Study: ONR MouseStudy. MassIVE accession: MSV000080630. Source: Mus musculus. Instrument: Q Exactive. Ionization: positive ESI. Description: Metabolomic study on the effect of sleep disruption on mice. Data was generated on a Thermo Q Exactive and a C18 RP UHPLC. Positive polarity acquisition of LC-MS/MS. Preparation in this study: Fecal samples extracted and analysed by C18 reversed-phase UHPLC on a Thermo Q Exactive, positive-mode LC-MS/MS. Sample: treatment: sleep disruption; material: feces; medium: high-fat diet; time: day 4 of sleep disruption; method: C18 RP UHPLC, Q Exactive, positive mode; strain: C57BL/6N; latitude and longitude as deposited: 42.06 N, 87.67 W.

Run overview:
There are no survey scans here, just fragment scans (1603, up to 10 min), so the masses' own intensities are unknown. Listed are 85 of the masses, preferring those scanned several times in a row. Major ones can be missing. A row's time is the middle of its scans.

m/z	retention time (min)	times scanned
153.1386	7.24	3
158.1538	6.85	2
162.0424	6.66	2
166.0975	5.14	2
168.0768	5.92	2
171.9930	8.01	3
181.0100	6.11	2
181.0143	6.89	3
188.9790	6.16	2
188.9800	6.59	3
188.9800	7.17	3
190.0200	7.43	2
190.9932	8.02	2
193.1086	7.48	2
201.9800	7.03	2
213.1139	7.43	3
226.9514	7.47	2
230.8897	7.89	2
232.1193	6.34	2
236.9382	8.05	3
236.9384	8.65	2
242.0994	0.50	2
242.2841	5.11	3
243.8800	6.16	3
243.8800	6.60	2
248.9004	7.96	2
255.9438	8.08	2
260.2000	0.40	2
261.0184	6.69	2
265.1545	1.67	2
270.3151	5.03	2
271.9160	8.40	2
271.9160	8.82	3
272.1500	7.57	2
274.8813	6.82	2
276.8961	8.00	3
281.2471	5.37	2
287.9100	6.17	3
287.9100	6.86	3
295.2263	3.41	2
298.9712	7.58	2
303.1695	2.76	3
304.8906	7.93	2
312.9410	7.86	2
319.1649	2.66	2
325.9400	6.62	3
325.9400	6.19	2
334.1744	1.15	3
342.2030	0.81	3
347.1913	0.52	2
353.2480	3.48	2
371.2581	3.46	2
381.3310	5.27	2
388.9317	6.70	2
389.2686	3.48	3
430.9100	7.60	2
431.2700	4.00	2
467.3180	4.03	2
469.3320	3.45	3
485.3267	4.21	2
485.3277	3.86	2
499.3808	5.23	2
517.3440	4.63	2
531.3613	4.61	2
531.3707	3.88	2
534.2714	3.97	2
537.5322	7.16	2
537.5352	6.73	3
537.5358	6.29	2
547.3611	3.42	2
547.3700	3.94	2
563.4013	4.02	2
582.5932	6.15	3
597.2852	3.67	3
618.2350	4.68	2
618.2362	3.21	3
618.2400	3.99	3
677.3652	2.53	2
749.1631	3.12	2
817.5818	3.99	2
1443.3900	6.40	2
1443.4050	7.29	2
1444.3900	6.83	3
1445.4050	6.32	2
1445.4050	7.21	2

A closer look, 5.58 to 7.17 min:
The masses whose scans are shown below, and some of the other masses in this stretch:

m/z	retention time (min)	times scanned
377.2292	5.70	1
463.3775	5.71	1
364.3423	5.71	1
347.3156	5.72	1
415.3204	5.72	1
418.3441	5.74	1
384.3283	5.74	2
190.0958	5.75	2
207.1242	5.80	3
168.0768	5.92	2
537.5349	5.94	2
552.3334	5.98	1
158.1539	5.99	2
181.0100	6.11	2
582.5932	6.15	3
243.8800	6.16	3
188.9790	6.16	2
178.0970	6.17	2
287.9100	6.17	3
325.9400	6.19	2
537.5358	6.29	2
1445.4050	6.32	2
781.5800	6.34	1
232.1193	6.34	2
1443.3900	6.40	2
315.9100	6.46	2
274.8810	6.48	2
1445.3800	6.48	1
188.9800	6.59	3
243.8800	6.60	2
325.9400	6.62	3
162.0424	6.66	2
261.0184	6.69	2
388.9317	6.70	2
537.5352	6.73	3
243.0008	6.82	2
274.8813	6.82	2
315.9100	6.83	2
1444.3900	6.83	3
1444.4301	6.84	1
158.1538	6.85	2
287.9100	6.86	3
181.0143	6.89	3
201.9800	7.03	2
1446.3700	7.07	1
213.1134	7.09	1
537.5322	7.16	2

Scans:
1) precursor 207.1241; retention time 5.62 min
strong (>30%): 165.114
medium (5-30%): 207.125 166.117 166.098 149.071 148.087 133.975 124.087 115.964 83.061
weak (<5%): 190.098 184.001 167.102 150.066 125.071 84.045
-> Likely formula C10H14N4O ([M+H]+, ion C10H15N4O+).
Fragment ions:
  207.125 precursor
  166.098 C8H12N3O+ (C2H3N lost)
  165.114 C8H13N4+ (C2H2O lost)
  149.071 C8H9N2O+ (C2H6N2 lost)
  148.087 C8H10N3+ (C2H5NO lost)
  124.087 C6H10N3+ (C4H5NO lost)
  83.061 C4H7N2+

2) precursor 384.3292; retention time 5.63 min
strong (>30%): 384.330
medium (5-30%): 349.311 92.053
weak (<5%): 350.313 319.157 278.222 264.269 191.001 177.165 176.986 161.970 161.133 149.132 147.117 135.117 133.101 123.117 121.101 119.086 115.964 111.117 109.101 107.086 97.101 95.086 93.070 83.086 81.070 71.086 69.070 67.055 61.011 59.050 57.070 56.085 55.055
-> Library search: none. No formula scored well. Fragments with one fitting formula: 161.133 C12H17+, 149.132 C11H17+, 147.117 C11H15+, 135.117 C10H15+, 133.101 C10H13+, 123.117 C9H15+, 121.101 C9H13+, 119.086 C9H11+, 111.117 C8H15+, 109.101 C8H13+, 107.086 C8H11+, 97.101 C7H13+, 95.086 C7H11+, 93.070 C7H9+, 83.086 C6H11+, 81.070 C6H9+, 71.086 C5H11+, 69.070 C5H9+, 67.055 C5H7+, 59.050 C3H7O+, 57.070 C4H9+, 55.055 C4H7+.

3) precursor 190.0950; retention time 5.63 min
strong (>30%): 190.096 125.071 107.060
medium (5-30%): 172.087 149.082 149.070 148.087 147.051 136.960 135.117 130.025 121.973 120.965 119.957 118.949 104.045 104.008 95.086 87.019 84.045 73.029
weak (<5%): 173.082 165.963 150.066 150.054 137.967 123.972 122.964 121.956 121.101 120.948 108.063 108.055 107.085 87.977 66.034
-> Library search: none. No formula scored well. Fragments with one fitting formula: 135.117 C10H15+, 121.101 C9H13+, 108.055 C5H6N3+, 107.085 C8H11+, 107.060 C6H7N2+, 95.086 C7H11+, 84.045 C4H6NO+, 66.034 C4H4N+. Often a marker: 84.045 (glutamate or glutamine fragment); isomers are possible.

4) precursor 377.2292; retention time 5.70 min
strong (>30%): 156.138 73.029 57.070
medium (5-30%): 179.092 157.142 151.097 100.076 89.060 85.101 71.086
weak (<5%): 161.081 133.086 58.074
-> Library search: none. Tentative formulas, best first: C17H33N2O7+ 0.25. Fragments with one fitting formula: 89.060 C4H9O2+, 85.101 C6H13+, 73.029 C3H5O2+, 71.086 C5H11+, 57.070 C4H9+.

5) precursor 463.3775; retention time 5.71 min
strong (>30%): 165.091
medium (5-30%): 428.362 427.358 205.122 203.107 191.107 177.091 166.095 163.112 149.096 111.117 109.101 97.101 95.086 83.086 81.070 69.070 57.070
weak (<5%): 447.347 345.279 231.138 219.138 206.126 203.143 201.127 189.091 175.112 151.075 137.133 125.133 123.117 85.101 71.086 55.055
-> Tentatively Cc1c(C)c2c(c(C)c1O)CCC(C)(CCCC(C)CCCC(C)(O)CCCC(C)(C)O)O2 or a related isomer (C29H50O4, [M+H]+).
Possible structures for C29H50O4 [M+H]+ (probability):
  Cc1c(C)c2c(c(C)c1O)CCC(C)(CCCC(C)CCCC(C)(O)CCCC(C)(C)O)O2, p=0.15
  Cc1c(C)c2c(c(C)c1O)CCC(C)(CCCC(C)CC(O)CC(C)CCCC(C)(C)O)O2, p=0.05
  other, p=0.80
Fragment ions:
  427.358 C29H47O2+ (2 H2O lost)
  205.122 C13H17O2+
  203.107 C13H15O2+
  191.107 C12H15O2+
  177.091 C11H13O2+
  165.091 C10H13O2+
  163.112 C11H15O+
  149.096 C10H13O+
  111.117 C8H15+
  109.101 C8H13+
  97.101 C7H13+
  95.086 C7H11+
  83.086 C6H11+
  81.070 C6H9+
  69.070 C5H9+
  57.070 C4H9+
  55.055 C4H7+

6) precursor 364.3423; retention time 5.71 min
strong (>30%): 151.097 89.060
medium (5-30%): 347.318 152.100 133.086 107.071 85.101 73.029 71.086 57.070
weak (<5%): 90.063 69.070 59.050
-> Likely 2-[2-(2-tetradecoxyethoxy)ethoxy]ethanol, CCCCCCCCCCCCCCOCCOCCOCCO or a close isomer (C20H42O4, [M+NH4]+).
Fragment ions:
  347.318 C20H43O4+ (NH3 lost)
  151.097 C6H15O4+
  107.071 C4H11O3+
  85.101 C6H13+
  73.029 C3H5O2+
  71.086 C5H11+
  57.070 C4H9+

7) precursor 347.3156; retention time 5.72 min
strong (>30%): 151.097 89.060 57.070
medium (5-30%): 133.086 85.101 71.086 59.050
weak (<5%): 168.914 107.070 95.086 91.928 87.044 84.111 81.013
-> Appears at about the same time as scan 6, and together they fit one molecule, C20H42O4, as [M+NH4]+ there and [M+H]+ here. Likely 2-[2-(2-tetradecoxyethoxy)ethoxy]ethanol, CCCCCCCCCCCCCCOCCOCCOCCO or a close isomer (C20H42O4, [M+H]+).
Fragment ions:
  151.097 C6H15O4+
  107.070 C4H11O3+
  87.044 C4H7O2+
  85.101 C6H13+
  71.086 C5H11+
  59.050 C3H7O+
  57.070 C4H9+

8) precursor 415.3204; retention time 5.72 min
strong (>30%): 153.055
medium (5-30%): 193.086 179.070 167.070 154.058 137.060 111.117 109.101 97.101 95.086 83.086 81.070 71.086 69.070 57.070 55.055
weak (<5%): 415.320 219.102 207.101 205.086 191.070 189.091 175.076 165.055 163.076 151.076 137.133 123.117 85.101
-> Composition C27H43O3+; not identified further.
Fragment ions:
  415.320 precursor
  193.086 C11H13O3+
  179.070 C10H11O3+
  167.070 C9H11O3+
  153.055 C8H9O3+
  151.076 C9H11O2+
  137.060 C8H9O2+
  123.117 C9H15+
  111.117 C8H15+
  109.101 C8H13+
  97.101 C7H13+
  95.086 C7H11+
  83.086 C6H11+
  81.070 C6H9+
  71.086 C5H11+
  69.070 C5H9+
  57.070 C4H9+
  55.055 C4H7+

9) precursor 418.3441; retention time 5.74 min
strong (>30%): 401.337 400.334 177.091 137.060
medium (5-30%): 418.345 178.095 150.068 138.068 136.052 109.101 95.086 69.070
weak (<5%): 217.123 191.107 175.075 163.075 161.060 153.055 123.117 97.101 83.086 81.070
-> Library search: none. No formula scored well. Losses from the precursor: H2O to 400.334. Fragments with one fitting formula: 109.101 C8H13+, 95.086 C7H11+, 69.070 C5H9+.

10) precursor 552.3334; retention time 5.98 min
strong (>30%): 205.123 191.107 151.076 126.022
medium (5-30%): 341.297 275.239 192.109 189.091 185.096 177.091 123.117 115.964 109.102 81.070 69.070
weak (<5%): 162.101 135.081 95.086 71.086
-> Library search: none. No formula scored well. Fragments with one fitting formula: 123.117 C9H15+, 109.102 C8H13+, 81.070 C6H9+, 69.070 C5H9+.

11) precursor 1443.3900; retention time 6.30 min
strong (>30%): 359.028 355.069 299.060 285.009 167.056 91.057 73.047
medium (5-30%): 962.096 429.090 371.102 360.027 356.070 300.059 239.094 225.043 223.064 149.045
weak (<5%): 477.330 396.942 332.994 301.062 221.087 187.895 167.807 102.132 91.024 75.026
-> Reads as siloxane background ion.

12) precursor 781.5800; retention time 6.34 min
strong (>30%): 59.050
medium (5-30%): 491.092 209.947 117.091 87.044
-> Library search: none. No formula scored well. Fragments with one fitting formula: 87.044 C4H7O2+, 59.050 C3H7O+.

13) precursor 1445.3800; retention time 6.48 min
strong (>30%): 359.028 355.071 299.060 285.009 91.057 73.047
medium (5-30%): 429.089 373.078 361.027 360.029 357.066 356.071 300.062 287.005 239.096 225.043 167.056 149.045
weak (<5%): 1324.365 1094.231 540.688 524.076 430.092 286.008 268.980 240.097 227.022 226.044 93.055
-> Reads as siloxane background ion.

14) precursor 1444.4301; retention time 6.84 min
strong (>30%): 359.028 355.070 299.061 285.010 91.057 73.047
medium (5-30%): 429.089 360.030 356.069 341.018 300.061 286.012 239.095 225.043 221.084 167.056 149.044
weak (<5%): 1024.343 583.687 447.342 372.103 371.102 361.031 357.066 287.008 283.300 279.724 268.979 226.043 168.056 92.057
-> Reads as siloxane background ion.

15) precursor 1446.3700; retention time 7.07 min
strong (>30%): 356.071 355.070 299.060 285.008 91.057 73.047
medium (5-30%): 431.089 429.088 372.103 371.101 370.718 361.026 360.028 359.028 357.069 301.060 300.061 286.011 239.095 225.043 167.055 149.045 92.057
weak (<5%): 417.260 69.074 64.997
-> Reads as siloxane background ion.

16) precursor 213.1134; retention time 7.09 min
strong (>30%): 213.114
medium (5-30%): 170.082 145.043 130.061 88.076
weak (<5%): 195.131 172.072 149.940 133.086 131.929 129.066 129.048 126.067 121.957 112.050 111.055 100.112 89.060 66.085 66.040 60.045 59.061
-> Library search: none. No formula scored well. Fragments with one fitting formula: 100.112 C6H14N+, 89.060 C4H9O2+, 60.045 C2H6NO+, 59.061 C2H7N2+.

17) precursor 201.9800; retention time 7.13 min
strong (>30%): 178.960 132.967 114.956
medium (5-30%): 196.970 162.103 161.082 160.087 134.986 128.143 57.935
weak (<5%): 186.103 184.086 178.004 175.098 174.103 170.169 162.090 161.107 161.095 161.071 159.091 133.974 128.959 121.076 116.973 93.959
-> Reads as inorganic or metal-containing ion.

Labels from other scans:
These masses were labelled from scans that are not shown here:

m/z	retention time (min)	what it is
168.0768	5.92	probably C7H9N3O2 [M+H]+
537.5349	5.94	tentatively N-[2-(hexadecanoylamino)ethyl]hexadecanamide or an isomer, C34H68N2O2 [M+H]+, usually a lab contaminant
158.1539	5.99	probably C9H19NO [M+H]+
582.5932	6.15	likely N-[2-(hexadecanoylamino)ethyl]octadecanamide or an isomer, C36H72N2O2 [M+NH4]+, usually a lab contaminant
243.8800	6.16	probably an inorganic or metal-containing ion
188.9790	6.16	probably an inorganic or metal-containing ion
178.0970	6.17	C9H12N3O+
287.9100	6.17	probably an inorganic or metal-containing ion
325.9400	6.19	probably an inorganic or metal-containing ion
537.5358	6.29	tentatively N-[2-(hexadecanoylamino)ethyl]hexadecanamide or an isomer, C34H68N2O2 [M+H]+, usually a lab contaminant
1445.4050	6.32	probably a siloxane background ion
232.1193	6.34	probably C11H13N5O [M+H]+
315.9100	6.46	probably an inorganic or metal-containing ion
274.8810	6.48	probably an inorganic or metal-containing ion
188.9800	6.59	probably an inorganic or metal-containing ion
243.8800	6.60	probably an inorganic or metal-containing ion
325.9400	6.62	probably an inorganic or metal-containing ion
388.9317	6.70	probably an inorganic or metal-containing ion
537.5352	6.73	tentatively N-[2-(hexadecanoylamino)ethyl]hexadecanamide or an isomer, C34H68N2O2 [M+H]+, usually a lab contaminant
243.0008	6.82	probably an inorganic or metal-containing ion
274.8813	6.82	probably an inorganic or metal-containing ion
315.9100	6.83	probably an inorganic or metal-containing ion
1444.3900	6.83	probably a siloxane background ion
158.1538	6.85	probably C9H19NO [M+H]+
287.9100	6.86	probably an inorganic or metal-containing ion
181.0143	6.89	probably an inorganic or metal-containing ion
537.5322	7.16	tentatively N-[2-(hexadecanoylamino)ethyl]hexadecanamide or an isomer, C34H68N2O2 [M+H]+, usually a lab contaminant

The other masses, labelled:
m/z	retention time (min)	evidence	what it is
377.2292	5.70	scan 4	unassigned
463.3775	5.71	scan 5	tentatively Cc1c(C)c2c(c(C)c1O)CCC(C)(CCCC(C)CCCC(C)(O)CCCC(C)(C)O)O2 or an isomer, C29H50O4 [M+H]+
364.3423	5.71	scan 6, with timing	probably [M+NH4]+ of the molecule that gives 347.3156 (likely 2-[2-(2-tetradecoxyethoxy)ethoxy]ethanol or an isomer), usually a lab contaminant
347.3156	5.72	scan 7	likely 2-[2-(2-tetradecoxyethoxy)ethoxy]ethanol or an isomer, C20H42O4 [M+H]+, usually a lab contaminant
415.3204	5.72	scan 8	C27H43O3+
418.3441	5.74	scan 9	unassigned
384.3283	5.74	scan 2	unassigned
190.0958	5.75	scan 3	unassigned
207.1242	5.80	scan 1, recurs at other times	probably C10H14N4O [M+H]+ (perhaps background, or a peak's tail)
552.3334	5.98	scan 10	unassigned
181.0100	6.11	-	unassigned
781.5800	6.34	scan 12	unassigned
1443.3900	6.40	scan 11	probably a siloxane background ion
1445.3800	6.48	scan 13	probably a siloxane background ion
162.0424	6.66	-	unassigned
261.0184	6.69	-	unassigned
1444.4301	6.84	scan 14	probably a siloxane background ion
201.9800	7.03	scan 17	probably an inorganic or metal-containing ion
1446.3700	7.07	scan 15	probably a siloxane background ion
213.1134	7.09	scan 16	unassigned

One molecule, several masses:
- At 5.72 min, 2 masses probably come from one molecule, likely 2-[2-(2-tetradecoxyethoxy)ethoxy]ethanol or an isomer (C20H42O4), usually a lab contaminant: 347.3156 [M+H]+ and 364.3423 [M+NH4]+.